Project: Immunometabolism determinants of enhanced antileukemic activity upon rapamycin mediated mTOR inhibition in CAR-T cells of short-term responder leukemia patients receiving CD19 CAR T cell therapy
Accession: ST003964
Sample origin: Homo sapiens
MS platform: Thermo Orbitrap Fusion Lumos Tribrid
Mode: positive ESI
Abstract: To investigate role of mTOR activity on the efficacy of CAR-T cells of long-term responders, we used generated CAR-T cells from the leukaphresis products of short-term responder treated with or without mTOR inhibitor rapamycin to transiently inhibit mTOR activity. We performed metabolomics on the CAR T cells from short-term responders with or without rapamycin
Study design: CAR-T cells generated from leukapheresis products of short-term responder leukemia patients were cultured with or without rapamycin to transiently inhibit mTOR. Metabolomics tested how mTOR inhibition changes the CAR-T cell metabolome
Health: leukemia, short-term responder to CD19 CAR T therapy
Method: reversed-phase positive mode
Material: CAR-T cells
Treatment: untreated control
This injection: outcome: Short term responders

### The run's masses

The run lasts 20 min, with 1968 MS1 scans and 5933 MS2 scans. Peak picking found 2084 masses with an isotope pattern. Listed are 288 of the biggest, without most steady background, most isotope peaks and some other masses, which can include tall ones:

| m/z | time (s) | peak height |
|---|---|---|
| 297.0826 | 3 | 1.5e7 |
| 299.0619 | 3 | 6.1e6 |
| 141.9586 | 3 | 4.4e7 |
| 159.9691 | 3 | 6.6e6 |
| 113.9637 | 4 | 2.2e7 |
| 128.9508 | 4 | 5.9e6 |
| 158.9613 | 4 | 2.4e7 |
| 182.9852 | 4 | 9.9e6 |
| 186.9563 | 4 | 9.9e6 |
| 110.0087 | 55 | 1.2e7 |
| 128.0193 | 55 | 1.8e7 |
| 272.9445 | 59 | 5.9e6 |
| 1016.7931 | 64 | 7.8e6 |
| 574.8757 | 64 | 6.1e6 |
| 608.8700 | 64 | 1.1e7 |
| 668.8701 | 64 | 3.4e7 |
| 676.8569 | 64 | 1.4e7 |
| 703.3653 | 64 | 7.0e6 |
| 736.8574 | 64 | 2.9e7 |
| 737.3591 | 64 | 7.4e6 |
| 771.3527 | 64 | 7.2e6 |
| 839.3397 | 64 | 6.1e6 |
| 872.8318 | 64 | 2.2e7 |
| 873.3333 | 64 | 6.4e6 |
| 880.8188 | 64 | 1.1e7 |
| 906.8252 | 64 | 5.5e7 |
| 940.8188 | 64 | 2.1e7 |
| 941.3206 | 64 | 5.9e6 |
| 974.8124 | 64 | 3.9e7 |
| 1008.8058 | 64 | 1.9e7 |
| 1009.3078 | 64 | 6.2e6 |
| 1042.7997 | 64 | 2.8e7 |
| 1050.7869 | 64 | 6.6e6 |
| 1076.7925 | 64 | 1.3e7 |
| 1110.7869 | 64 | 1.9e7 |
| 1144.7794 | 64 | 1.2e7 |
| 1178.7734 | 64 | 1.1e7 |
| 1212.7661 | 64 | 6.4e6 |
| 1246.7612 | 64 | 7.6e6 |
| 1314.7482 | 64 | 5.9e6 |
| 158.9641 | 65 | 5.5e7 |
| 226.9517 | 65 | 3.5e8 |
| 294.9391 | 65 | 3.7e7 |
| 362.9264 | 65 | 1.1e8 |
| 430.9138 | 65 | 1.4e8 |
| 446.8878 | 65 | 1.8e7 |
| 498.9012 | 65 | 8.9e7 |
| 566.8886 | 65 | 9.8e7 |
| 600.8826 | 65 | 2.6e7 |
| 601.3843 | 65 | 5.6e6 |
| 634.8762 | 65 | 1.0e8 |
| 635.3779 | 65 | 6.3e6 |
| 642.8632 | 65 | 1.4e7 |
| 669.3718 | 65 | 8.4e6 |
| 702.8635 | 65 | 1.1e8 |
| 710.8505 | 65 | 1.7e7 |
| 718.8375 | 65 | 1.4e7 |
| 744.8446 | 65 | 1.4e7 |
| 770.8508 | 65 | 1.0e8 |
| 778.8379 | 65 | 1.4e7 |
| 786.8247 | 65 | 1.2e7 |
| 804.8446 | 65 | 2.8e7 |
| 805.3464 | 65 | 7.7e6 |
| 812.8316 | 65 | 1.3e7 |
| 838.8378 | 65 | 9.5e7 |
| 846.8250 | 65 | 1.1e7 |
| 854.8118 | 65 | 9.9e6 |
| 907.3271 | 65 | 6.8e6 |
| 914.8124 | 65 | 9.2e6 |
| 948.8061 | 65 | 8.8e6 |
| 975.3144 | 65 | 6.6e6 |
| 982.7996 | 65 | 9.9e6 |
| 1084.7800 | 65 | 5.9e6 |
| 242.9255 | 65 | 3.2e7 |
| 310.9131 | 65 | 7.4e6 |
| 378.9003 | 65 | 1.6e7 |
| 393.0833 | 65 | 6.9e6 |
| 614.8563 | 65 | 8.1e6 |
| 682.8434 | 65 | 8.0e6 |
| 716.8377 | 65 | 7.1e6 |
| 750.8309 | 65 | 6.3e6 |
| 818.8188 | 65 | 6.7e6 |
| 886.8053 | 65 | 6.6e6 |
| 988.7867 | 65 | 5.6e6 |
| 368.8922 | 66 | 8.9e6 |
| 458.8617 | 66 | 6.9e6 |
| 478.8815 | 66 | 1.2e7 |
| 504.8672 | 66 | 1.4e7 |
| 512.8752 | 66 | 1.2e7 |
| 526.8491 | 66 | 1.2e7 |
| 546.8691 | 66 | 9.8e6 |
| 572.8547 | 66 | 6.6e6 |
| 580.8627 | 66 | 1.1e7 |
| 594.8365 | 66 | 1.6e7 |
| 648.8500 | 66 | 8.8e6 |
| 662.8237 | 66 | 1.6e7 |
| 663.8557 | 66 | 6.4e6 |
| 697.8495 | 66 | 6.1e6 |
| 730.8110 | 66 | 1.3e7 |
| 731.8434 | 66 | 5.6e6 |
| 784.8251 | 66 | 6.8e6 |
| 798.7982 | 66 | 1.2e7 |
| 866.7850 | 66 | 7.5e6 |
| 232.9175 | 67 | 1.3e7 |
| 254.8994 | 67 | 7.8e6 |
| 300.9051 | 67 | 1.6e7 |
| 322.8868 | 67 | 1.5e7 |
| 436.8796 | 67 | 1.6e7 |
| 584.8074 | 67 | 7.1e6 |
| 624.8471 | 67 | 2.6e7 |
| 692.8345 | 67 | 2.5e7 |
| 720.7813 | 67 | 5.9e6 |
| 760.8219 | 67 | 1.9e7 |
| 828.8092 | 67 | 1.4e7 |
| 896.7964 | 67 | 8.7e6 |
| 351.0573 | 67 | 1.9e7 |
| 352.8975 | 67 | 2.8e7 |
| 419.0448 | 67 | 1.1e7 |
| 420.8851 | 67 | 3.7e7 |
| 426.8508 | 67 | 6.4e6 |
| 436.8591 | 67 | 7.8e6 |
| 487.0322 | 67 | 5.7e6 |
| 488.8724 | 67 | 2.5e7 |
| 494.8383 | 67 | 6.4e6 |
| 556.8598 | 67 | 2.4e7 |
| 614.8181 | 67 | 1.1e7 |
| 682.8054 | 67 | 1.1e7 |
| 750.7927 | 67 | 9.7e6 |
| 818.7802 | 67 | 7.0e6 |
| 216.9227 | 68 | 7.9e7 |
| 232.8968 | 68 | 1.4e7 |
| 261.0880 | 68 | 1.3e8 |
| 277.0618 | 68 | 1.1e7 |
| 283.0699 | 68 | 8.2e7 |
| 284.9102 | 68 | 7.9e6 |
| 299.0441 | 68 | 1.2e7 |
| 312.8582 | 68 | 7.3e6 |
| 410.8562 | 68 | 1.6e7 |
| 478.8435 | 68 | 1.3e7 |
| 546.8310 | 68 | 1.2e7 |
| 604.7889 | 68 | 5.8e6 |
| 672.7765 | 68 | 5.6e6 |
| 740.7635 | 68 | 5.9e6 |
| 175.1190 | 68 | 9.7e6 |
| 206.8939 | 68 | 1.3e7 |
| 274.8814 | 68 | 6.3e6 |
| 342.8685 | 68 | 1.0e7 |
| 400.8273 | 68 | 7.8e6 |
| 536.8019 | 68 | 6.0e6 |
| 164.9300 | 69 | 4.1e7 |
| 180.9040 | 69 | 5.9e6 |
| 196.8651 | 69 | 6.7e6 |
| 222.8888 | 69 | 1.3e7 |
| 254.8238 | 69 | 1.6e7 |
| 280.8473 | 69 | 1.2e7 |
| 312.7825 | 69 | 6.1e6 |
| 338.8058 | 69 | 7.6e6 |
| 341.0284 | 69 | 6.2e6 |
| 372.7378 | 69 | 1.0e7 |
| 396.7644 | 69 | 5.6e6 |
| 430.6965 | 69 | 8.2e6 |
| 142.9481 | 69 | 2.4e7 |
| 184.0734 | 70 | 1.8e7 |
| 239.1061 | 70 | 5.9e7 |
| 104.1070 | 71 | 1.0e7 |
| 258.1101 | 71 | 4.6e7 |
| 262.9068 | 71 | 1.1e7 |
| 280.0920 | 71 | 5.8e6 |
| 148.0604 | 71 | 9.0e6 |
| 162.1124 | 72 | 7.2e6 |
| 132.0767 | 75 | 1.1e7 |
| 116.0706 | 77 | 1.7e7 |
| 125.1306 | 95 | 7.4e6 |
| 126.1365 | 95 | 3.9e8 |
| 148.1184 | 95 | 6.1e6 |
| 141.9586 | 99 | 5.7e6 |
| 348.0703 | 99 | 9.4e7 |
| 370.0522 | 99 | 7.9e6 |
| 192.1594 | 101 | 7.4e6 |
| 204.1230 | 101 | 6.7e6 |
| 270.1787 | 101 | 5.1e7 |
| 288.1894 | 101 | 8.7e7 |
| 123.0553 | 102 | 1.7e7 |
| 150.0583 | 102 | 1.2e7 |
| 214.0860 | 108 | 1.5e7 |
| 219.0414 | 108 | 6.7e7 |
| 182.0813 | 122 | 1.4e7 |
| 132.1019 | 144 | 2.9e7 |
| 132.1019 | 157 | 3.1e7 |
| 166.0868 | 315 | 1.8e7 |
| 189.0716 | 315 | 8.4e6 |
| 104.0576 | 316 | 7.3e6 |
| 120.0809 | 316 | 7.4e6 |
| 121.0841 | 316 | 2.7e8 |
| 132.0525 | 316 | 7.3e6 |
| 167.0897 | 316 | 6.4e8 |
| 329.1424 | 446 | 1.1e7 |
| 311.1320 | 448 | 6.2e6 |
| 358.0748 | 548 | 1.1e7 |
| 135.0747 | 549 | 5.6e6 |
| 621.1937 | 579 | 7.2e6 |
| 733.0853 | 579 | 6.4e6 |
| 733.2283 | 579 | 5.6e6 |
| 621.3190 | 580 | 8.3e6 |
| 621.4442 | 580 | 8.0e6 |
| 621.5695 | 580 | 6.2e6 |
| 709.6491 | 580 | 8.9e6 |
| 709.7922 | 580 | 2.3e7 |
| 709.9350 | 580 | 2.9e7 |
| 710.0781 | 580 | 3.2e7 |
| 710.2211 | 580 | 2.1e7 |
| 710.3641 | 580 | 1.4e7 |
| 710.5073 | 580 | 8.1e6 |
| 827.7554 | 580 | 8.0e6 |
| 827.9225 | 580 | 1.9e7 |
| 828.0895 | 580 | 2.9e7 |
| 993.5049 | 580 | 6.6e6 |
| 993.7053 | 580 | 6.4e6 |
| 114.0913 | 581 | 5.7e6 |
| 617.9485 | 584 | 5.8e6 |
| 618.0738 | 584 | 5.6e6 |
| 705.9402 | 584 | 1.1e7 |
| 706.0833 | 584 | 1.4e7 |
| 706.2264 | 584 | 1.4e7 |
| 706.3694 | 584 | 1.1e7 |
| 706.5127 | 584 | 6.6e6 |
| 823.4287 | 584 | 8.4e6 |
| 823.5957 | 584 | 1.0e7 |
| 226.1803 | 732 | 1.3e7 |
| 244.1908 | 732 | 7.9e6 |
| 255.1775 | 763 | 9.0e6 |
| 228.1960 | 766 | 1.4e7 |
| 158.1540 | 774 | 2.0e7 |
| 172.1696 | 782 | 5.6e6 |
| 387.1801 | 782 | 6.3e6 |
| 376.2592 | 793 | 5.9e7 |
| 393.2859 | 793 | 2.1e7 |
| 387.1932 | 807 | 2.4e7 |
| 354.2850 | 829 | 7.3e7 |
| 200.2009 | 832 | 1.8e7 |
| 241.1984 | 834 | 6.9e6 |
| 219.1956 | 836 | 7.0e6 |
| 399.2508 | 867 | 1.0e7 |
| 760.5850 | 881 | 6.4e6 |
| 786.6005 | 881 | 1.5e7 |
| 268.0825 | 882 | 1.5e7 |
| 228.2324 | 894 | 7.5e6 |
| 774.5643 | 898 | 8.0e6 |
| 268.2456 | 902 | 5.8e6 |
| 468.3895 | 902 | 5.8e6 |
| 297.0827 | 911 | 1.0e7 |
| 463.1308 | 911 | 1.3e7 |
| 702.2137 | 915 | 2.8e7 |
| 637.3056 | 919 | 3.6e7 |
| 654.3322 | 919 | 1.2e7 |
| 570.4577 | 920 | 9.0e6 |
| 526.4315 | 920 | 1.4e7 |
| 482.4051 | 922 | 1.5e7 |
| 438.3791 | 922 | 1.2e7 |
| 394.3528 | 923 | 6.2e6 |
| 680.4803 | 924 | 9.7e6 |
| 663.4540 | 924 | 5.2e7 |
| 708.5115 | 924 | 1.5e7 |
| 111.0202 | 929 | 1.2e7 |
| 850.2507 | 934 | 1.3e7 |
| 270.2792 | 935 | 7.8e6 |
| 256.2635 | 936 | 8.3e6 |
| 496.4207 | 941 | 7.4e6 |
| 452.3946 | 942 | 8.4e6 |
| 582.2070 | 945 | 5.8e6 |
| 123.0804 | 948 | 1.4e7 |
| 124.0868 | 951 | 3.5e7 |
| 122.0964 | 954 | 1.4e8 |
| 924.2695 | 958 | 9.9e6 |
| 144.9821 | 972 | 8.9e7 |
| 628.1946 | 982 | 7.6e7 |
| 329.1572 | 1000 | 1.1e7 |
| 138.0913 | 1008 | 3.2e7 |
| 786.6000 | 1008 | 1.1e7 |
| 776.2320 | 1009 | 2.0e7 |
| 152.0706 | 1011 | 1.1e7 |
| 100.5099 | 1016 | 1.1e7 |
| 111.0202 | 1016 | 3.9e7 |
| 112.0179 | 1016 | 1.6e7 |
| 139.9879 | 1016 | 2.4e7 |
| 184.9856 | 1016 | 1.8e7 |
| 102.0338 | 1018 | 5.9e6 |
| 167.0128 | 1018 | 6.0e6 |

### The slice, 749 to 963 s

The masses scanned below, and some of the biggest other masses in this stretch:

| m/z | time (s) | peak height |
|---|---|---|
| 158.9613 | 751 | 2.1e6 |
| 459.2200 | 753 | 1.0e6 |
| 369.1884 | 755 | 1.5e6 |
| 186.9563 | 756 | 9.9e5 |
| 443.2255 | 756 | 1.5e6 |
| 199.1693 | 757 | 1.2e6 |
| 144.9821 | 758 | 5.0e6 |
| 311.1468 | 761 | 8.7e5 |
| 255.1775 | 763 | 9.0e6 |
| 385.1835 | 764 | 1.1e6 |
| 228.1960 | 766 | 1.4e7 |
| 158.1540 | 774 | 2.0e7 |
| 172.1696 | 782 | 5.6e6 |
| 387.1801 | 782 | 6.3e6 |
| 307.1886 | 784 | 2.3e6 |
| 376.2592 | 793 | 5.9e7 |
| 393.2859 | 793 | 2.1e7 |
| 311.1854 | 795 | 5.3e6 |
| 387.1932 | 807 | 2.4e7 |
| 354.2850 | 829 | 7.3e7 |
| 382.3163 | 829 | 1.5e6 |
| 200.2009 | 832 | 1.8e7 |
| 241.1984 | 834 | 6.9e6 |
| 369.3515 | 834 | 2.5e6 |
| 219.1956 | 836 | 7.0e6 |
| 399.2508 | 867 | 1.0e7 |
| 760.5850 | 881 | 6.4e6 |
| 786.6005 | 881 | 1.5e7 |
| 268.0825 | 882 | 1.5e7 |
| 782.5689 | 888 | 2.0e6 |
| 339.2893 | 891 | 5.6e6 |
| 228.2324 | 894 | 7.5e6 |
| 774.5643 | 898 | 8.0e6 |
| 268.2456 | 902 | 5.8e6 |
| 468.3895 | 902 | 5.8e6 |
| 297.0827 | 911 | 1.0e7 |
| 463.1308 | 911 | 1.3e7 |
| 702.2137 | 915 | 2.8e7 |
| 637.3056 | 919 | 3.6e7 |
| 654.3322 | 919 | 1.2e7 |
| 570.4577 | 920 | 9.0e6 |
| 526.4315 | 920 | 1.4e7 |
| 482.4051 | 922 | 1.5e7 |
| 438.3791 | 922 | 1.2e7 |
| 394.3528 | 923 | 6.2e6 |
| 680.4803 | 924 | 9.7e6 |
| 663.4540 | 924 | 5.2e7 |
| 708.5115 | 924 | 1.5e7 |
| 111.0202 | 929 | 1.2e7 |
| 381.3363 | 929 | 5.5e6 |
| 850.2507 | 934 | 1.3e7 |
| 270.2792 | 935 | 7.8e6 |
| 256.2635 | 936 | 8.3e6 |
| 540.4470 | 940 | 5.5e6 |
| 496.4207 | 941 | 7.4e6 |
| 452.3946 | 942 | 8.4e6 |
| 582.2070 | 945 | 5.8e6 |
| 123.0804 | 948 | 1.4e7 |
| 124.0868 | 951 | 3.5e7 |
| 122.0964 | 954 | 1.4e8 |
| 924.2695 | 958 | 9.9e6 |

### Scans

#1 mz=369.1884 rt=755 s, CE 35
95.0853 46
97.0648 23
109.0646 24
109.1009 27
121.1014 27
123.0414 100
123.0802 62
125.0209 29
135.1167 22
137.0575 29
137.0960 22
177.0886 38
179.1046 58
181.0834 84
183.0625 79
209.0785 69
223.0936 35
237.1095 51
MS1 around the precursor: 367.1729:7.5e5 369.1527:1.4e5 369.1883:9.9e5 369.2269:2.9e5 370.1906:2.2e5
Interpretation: C17H30NaO7+; most likely C17H30O7 as [M+Na]+. No structure assigned. (p = 0.77).
Peak formulas, by exact mass:
- 95.0853: C7H11+
- 97.0648: C6H9O+
- 109.0646: C7H9O+
- 109.1009: C8H13+
- 121.1014: C9H13+
- 123.0414: C5H8NaO2+
- 123.0802: C8H11O+
- 125.0209: C4H6NaO3+
- 135.1167: C10H15+
- 137.0575: C6H10NaO2+
- 137.0960: C9H13O+
- 177.0886: C9H14NaO2+ (loss of C8H16O5)
- 179.1046: C9H16NaO2+ (loss of C8H14O5)
- 181.0834: C8H14NaO3+ (loss of C9H16O4)
- 183.0625: C7H12NaO4+ (loss of C10H18O3)
- 209.0785: C9H14NaO4+ (loss of C8H16O3)
- 223.0936: C10H16NaO4+ (loss of C7H14O3)
- 237.1095: C11H18NaO4+ (loss of C6H12O3)

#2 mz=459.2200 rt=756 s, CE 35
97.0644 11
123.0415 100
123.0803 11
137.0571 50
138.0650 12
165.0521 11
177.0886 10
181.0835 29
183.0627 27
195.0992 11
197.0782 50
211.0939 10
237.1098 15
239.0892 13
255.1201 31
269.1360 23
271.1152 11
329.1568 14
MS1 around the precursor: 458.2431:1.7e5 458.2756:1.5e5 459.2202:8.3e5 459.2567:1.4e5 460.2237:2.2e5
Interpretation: C20H36NaO10+; most likely C20H36O10 as [M+Na]+. No structure assigned. (p = 0.72).
Peak formulas, by exact mass:
- 97.0644: C6H9O+
- 123.0415: C5H8NaO2+
- 123.0803: C8H11O+
- 137.0571: C6H10NaO2+
- 165.0521: C7H10NaO3+
- 177.0886: C9H14NaO2+
- 181.0835: C8H14NaO3+
- 183.0627: C7H12NaO4+
- 195.0992: C9H16NaO3+
- 197.0782: C8H14NaO4+
- 211.0939: C9H16NaO4+
- 237.1098: C11H18NaO4+
- 239.0892: C10H16NaO5+
- 255.1201: C11H20NaO5+
- 269.1360: C12H22NaO5+ (loss of C8H14O5)
- 271.1152: C11H20NaO6+ (loss of C9H16O4)
- 329.1568: C14H26NaO7+ (loss of C6H10O3)

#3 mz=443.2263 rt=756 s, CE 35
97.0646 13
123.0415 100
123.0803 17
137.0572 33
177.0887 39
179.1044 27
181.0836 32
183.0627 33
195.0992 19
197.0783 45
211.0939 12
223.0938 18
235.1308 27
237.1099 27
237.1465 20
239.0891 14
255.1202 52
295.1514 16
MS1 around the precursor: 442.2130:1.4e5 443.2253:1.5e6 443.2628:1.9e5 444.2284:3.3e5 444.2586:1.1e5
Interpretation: C20H36NaO9+; most likely C20H36O9 as [M+Na]+. No structure assigned. (p = 0.73).
Peak formulas, by exact mass:
- 97.0646: C6H9O+
- 123.0415: C5H8NaO2+
- 123.0803: C8H11O+
- 137.0572: C6H10NaO2+
- 177.0887: C9H14NaO2+
- 179.1044: C9H16NaO2+
- 181.0836: C8H14NaO3+
- 183.0627: C7H12NaO4+
- 195.0992: C9H16NaO3+
- 197.0783: C8H14NaO4+
- 211.0939: C9H16NaO4+
- 223.0938: C10H16NaO4+
- 235.1308: C12H20NaO3+
- 237.1099: C11H18NaO4+
- 237.1465: C12H22NaO3+
- 239.0891: C10H16NaO5+
- 255.1202: C11H20NaO5+ (loss of C9H16O4)
- 295.1514: C14H24NaO5+ (loss of C6H12O4)

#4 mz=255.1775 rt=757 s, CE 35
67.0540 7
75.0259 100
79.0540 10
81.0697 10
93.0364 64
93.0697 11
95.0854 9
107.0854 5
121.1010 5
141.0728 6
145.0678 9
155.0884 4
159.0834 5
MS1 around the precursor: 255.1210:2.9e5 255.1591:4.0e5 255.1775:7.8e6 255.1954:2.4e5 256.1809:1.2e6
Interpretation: Ranked ion formulas (unconfirmed): C15H27OS+, score 0.89. If C15H27OS+: peaks explained: 159.0834 C8H15OS+, 155.0884 C9H15S+, 145.0678 C7H13OS+, 141.0728 C8H13S+, 121.1010 C9H13+, 107.0854 C8H11+, 95.0854 C7H11+, 93.0697 C7H9+, 93.0364 C3H9OS+, 81.0697 C6H9+, 79.0540 C6H7+, 75.0259 C3H7S+, 67.0540 C5H7+. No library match.

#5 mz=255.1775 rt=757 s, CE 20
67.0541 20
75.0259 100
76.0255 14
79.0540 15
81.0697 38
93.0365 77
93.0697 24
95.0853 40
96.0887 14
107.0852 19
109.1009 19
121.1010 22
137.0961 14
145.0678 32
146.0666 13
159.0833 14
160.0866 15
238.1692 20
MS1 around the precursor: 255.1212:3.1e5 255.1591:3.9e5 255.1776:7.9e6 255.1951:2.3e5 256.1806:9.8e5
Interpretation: Ranked ion formulas (unconfirmed): C15H27OS+, score 0.73. If C15H27OS+: peaks explained: 159.0833 C8H15OS+, 145.0678 C7H13OS+, 137.0961 C9H13O+, 121.1010 C9H13+, 109.1009 C8H13+, 107.0852 C8H11+, 95.0853 C7H11+, 93.0697 C7H9+, 93.0365 C3H9OS+, 81.0697 C6H9+, 79.0540 C6H7+, 75.0259 C3H7S+, 67.0541 C5H7+. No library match.

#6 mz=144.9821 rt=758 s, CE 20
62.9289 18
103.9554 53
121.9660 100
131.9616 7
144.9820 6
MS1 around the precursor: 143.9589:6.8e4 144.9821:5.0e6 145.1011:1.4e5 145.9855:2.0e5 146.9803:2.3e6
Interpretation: Likely inorganic or metal-containing ion. (p = 0.80)

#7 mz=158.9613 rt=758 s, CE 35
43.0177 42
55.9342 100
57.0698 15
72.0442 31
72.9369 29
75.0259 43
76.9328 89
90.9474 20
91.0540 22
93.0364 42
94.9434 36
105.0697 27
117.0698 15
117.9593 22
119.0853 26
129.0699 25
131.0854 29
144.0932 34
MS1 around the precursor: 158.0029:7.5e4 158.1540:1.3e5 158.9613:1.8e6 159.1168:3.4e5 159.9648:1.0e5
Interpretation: Likely salt cluster ion. (p = 0.97)

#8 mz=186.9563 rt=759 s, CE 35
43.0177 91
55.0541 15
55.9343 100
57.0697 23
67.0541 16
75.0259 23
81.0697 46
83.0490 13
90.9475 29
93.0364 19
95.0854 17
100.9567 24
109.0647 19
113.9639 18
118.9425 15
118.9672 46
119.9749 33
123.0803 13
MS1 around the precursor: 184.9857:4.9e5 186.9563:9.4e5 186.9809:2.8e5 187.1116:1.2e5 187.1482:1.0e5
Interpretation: Probably not a sample metabolite as such: iron adduct ion, FeC4H5NO4+. (p = 0.92)

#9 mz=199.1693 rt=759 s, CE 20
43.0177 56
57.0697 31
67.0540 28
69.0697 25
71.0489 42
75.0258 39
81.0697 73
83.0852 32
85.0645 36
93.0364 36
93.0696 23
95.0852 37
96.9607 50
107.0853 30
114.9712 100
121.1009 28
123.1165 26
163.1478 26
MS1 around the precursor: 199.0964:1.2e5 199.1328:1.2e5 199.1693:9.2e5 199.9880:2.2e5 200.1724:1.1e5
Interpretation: C12H23O2+; most likely C12H22O2 as [M+H]+. No structure assigned. (p = 0.99).
Peak formulas, by exact mass:
- 43.0177: C2H3O+ (loss of C10H20O)
- 57.0697: C4H9+ (loss of C8H14O2)
- 67.0540: C5H7+ (loss of C7H16O2)
- 69.0697: C5H9+ (loss of C7H14O2)
- 71.0489: C4H7O+ (loss of C8H16O)
- 81.0697: C6H9+ (loss of C6H14O2)
- 83.0852: C6H11+ (loss of C6H12O2)
- 85.0645: C5H9O+ (loss of C7H14O)
- 93.0696: C7H9+
- 95.0852: C7H11+ (loss of C5H12O2)
- 107.0853: C8H11+
- 121.1009: C9H13+
- 123.1165: C9H15+ (loss of C3H8O2)
- 163.1478: C12H19+ (loss of 2 H2O)

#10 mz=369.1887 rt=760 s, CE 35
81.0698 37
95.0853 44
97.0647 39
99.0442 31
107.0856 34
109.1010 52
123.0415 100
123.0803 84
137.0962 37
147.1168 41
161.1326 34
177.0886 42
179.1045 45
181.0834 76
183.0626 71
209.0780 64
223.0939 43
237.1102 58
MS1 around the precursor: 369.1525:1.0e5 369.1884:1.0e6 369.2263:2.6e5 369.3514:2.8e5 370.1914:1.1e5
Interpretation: C17H30NaO7+; most likely C17H30O7 as [M+Na]+. No structure assigned. (p = 0.86).
Peak formulas, by exact mass:
- 81.0698: C6H9+
- 95.0853: C7H11+
- 97.0647: C6H9O+
- 99.0442: C5H7O2+
- 107.0856: C8H11+
- 109.1010: C8H13+
- 123.0415: C5H8NaO2+
- 123.0803: C8H11O+
- 137.0962: C9H13O+
- 147.1168: C11H15+
- 161.1326: C12H17+
- 177.0886: C9H14NaO2+ (loss of C8H16O5)
- 179.1045: C9H16NaO2+ (loss of C8H14O5)
- 181.0834: C8H14NaO3+ (loss of C9H16O4)
- 183.0626: C7H12NaO4+ (loss of C10H18O3)
- 209.0780: C9H14NaO4+ (loss of C8H16O3)
- 223.0939: C10H16NaO4+ (loss of C7H14O3)
- 237.1102: C11H18NaO4+ (loss of C6H12O3)

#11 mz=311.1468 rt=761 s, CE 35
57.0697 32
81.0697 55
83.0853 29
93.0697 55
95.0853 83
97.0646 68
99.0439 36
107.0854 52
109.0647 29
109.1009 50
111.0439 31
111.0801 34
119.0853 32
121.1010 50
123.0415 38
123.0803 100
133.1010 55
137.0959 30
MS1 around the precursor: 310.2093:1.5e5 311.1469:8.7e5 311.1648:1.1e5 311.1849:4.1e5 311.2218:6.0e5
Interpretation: Ion formula probably C14H24NaO6+. The call may need more than this one scan. (p = 0.66) The spectrum may be mixed.
Peak formulas, by exact mass:
- 57.0697: C4H9+
- 81.0697: C6H9+
- 83.0853: C6H11+
- 93.0697: C7H9+
- 95.0853: C7H11+
- 97.0646: C6H9O+
- 99.0439: C5H7O2+
- 107.0854: C8H11+
- 109.0647: C7H9O+
- 109.1009: C8H13+
- 111.0439: C6H7O2+
- 111.0801: C7H11O+
- 119.0853: C9H11+
- 121.1010: C9H13+ (loss of C5H11NaO6)
- 123.0415: C5H8NaO2+ (loss of C9H16O4)
- 123.0803: C8H11O+ (loss of C6H13NaO5)
- 133.1010: C10H13+
- 137.0959: C9H13O+ (loss of C5H11NaO5)

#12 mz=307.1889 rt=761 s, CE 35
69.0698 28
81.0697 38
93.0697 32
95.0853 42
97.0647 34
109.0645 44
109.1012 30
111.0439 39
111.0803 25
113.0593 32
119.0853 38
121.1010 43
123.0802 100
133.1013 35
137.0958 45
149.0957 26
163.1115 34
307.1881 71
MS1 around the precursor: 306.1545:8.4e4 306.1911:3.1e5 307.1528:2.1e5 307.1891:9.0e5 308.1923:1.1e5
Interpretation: Fragments with one fitting formula: 163.1115 C11H15O+, 149.0957 C10H13O+, 137.0958 C9H13O+, 133.1013 C10H13+, 123.0802 C8H11O+, 121.1010 C9H13+, 119.0853 C9H11+, 113.0593 C6H9O2+, 111.0803 C7H11O+, 111.0439 C6H7O2+, 109.1012 C8H13+, 109.0645 C7H9O+, 97.0647 C6H9O+, 95.0853 C7H11+, 93.0697 C7H9+, 81.0697 C6H9+, 69.0698 C5H9+. Ranked ion formulas (unconfirmed): C16H28NaO4+, score 0.12. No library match.

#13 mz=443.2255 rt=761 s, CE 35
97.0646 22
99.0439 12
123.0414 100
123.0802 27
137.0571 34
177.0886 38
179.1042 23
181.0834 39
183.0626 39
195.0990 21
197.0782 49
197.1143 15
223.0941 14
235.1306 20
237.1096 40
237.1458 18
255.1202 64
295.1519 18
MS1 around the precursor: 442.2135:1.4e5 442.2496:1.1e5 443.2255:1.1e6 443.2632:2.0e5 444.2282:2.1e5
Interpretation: C20H36NaO9+; most likely C20H36O9 as [M+Na]+. No structure assigned. (p = 0.73).
Peak formulas, by exact mass:
- 97.0646: C6H9O+
- 99.0439: C5H7O2+
- 123.0414: C5H8NaO2+
- 123.0802: C8H11O+
- 137.0571: C6H10NaO2+
- 177.0886: C9H14NaO2+
- 179.1042: C9H16NaO2+
- 181.0834: C8H14NaO3+
- 183.0626: C7H12NaO4+
- 195.0990: C9H16NaO3+
- 197.0782: C8H14NaO4+
- 197.1143: C9H18NaO3+
- 223.0941: C10H16NaO4+
- 235.1306: C12H20NaO3+
- 237.1096: C11H18NaO4+
- 237.1458: C12H22NaO3+
- 255.1202: C11H20NaO5+ (loss of C9H16O4)
- 295.1519: C14H24NaO5+ (loss of C6H12O4)

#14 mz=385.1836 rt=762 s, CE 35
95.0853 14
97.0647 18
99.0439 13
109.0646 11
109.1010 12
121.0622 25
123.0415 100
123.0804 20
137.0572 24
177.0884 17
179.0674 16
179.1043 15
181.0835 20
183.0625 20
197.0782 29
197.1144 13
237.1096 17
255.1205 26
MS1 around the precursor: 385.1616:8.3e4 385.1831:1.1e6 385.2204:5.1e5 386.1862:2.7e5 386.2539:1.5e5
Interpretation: C17H30NaO8+; most likely C17H30O8 as [M+Na]+. No structure assigned. This scan alone may not settle the call. (p = 0.73).
Peak formulas, by exact mass:
- 95.0853: C7H11+
- 97.0647: C6H9O+
- 99.0439: C5H7O2+
- 109.0646: C7H9O+
- 109.1010: C8H13+
- 121.0622: C6H10NaO+
- 123.0415: C5H8NaO2+
- 123.0804: C8H11O+
- 137.0572: C6H10NaO2+
- 177.0884: C9H14NaO2+
- 179.0674: C8H12NaO3+
- 179.1043: C9H16NaO2+
- 181.0835: C8H14NaO3+
- 183.0625: C7H12NaO4+
- 197.0782: C8H14NaO4+ (loss of C9H16O4)
- 197.1144: C9H18NaO3+ (loss of C8H12O5)
- 237.1096: C11H18NaO4+ (loss of C6H12O4)
- 255.1205: C11H20NaO5+ (loss of C6H10O3)

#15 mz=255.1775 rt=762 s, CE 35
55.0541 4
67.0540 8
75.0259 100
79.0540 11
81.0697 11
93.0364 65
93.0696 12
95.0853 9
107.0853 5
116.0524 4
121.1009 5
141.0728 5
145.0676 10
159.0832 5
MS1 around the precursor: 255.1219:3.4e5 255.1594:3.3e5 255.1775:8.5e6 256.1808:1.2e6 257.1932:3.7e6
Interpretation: Ranked ion formulas (unconfirmed): C15H27OS+, score 0.84. If C15H27OS+: assigned ions: 159.0832 C8H15OS+, 145.0676 C7H13OS+, 141.0728 C8H13S+, 121.1009 C9H13+, 107.0853 C8H11+, 95.0853 C7H11+, 93.0696 C7H9+, 93.0364 C3H9OS+, 81.0697 C6H9+, 79.0540 C6H7+, 75.0259 C3H7S+, 67.0540 C5H7+, 55.0541 C4H7+. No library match.

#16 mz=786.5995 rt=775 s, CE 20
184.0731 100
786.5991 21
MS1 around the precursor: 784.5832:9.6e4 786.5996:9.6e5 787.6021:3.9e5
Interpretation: Ion formula probably C44H85NO8P+. (p = 0.82). Likely class: Glycerophospholipids. This scan alone may not settle the call.
Peak formulas, by exact mass:
- 184.0731: C5H15NO4P+
- 786.5991: C44H85NO8P+ (precursor)

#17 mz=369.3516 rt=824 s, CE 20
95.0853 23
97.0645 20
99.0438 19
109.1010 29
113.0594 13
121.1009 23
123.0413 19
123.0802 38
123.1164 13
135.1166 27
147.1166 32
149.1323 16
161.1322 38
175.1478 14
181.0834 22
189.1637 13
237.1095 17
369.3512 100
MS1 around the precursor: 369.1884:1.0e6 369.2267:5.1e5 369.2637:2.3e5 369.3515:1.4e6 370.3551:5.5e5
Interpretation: Ion formula probably C27H45+. (p = 0.85) The spectrum may be mixed.
Peak formulas, by exact mass:
- 95.0853: C7H11+
- 109.1010: C8H13+
- 121.1009: C9H13+
- 123.1164: C9H15+
- 135.1166: C10H15+
- 147.1166: C11H15+
- 149.1323: C11H17+
- 161.1322: C12H17+
- 175.1478: C13H19+ (loss of C14H26)
- 189.1637: C14H21+ (loss of C13H24)
- 369.3512: C27H45+ (precursor)

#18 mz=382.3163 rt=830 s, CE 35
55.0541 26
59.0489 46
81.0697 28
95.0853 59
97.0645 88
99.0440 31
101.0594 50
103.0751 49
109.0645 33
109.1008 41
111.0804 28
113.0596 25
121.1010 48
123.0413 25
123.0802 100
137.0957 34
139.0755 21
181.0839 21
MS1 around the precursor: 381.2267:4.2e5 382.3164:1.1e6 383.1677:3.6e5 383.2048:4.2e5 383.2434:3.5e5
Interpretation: Fragments with one fitting formula: 139.0755 C8H11O2+, 137.0957 C9H13O+, 123.0802 C8H11O+, 121.1010 C9H13+, 113.0596 C6H9O2+, 111.0804 C7H11O+, 109.1008 C8H13+, 109.0645 C7H9O+, 103.0751 C5H11O2+, 101.0594 C5H9O2+, 99.0440 C5H7O2+, 97.0645 C6H9O+, 95.0853 C7H11+, 81.0697 C6H9+, 59.0489 C3H7O+, 55.0541 C4H7+. Formula: undetermined. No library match.

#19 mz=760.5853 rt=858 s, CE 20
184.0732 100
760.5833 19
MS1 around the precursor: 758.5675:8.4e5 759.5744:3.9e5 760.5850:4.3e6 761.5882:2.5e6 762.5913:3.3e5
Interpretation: C42H83NO8P+; most likely C42H82NO8P as [M+H]+. No structure assigned. (p = 0.84). Likely class: Glycerophospholipids. This scan alone may not settle the call.
Peak formulas, by exact mass:
- 184.0732: C5H15NO4P+
- 760.5833: C42H83NO8P+ (precursor)

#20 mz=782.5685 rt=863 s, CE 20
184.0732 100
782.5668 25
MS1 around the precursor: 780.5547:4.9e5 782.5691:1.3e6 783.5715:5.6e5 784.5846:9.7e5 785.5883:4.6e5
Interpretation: Ion formula probably C42H82NNaO8P+. (p = 0.89) Likely class: Glycerophospholipids. Another ion of the same compound would help confirm this.

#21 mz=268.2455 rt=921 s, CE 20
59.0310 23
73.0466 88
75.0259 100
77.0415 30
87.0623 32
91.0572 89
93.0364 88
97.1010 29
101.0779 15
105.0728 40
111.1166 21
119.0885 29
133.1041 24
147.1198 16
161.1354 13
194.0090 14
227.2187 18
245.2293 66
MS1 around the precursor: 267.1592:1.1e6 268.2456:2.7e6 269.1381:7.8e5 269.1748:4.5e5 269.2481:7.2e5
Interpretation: Formula: undetermined. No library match.

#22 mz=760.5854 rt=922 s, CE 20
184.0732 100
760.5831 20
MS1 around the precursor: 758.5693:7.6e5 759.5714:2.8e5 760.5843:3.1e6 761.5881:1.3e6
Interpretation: C42H83NO8P+; most likely C42H82NO8P as [M+H]+. No structure assigned. (p = 0.91). Likely class: Glycerophospholipids.
Peak formulas, by exact mass:
- 184.0732: C5H15NO4P+
- 760.5831: C42H83NO8P+ (precursor)

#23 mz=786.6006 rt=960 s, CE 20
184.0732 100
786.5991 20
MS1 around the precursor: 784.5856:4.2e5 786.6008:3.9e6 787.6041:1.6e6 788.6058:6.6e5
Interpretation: Ion formula probably C44H85NO8P+. (p = 0.87). Likely class: Glycerophospholipids.
Peak formulas, by exact mass:
- 184.0732: C5H15NO4P+
- 786.5991: C44H85NO8P+ (precursor)

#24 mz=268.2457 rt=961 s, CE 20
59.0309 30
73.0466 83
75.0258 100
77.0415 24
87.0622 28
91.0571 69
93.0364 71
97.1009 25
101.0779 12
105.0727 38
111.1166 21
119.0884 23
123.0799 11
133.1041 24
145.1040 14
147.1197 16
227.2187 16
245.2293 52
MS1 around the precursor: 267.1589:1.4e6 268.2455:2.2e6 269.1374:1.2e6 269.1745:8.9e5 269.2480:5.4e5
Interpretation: Formula: undetermined. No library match.

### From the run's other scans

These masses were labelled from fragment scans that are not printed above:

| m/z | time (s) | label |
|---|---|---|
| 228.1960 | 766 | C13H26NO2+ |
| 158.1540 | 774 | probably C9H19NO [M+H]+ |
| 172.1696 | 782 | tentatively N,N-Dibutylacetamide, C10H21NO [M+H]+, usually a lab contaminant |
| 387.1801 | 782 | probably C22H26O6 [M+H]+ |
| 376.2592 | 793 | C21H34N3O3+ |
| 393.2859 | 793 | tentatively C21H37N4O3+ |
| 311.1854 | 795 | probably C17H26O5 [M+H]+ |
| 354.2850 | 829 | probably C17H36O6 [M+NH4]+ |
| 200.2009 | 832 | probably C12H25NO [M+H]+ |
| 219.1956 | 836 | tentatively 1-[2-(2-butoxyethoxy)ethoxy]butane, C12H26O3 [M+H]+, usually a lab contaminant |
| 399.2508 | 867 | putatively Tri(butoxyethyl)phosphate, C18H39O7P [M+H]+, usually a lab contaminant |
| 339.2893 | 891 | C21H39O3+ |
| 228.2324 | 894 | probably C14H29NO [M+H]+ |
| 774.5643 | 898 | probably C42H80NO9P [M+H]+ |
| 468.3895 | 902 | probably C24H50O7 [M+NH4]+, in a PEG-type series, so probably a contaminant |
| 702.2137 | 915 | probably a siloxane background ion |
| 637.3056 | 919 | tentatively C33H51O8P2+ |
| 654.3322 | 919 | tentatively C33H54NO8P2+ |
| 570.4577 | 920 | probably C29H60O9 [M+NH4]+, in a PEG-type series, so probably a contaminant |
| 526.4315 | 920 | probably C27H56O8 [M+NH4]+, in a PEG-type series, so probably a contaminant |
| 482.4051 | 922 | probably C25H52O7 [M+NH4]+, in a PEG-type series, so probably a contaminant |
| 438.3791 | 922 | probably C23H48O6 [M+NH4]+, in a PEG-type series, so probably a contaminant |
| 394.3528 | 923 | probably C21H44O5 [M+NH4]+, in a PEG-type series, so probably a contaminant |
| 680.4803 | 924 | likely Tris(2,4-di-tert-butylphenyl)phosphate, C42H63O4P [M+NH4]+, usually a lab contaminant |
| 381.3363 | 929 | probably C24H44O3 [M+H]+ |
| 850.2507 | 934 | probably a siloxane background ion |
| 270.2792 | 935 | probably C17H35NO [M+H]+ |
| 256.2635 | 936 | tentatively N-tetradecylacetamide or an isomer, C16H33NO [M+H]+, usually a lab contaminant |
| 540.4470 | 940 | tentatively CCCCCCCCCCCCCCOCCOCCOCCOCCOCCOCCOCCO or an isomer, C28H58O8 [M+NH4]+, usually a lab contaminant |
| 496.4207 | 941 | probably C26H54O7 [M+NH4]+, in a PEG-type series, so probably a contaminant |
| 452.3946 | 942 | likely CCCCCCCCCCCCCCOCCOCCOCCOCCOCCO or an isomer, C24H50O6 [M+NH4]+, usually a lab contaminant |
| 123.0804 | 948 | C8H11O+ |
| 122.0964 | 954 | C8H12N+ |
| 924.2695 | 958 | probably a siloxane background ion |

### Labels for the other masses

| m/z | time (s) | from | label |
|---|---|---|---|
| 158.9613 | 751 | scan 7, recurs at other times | probably a salt cluster ion (perhaps background, or a peak's tail) |
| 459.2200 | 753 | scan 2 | probably C20H36O10 [M+Na]+ |
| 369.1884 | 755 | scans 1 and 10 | probably C17H30O7 [M+Na]+ |
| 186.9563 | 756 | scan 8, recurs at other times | probably an iron adduct ion (perhaps background, or a peak's tail) |
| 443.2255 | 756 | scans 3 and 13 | probably C20H36O9 [M+Na]+ |
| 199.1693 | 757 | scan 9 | probably C12H22O2 [M+H]+ |
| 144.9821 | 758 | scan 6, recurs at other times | probably an inorganic or metal-containing ion (perhaps background, or a peak's tail) |
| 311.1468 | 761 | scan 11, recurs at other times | tentatively C14H24NaO6+ (the spectrum may be mixed) (perhaps background, or a peak's tail) |
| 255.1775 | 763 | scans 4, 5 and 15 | unknown |
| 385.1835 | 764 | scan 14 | probably C17H30O8 [M+Na]+ |
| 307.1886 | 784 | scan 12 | unknown |
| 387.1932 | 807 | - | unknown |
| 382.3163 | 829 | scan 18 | unknown |
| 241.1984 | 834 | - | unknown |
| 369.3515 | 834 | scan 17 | tentatively C27H45+ (the spectrum may be mixed) |
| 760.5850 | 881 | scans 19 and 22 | probably C42H82NO8P [M+H]+ |
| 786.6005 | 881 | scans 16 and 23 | tentatively C44H85NO8P+ |
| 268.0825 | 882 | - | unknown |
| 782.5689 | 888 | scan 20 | tentatively C42H82NNaO8P+ |
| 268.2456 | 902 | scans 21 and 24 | unknown |
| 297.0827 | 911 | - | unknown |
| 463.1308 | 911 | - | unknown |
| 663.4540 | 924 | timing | probably [M+H]+ of the molecule that gives 680.4803 (likely Tris(2,4-di-tert-butylphenyl)phosphate), usually a lab contaminant |
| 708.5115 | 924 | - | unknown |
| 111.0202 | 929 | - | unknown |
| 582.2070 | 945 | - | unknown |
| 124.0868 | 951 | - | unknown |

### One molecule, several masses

- At 924 s, 2 masses probably come from one molecule, likely Tris(2,4-di-tert-butylphenyl)phosphate (C42H63O4P), usually a lab contaminant: 680.4803 [M+NH4]+ and 663.4540 [M+H]+.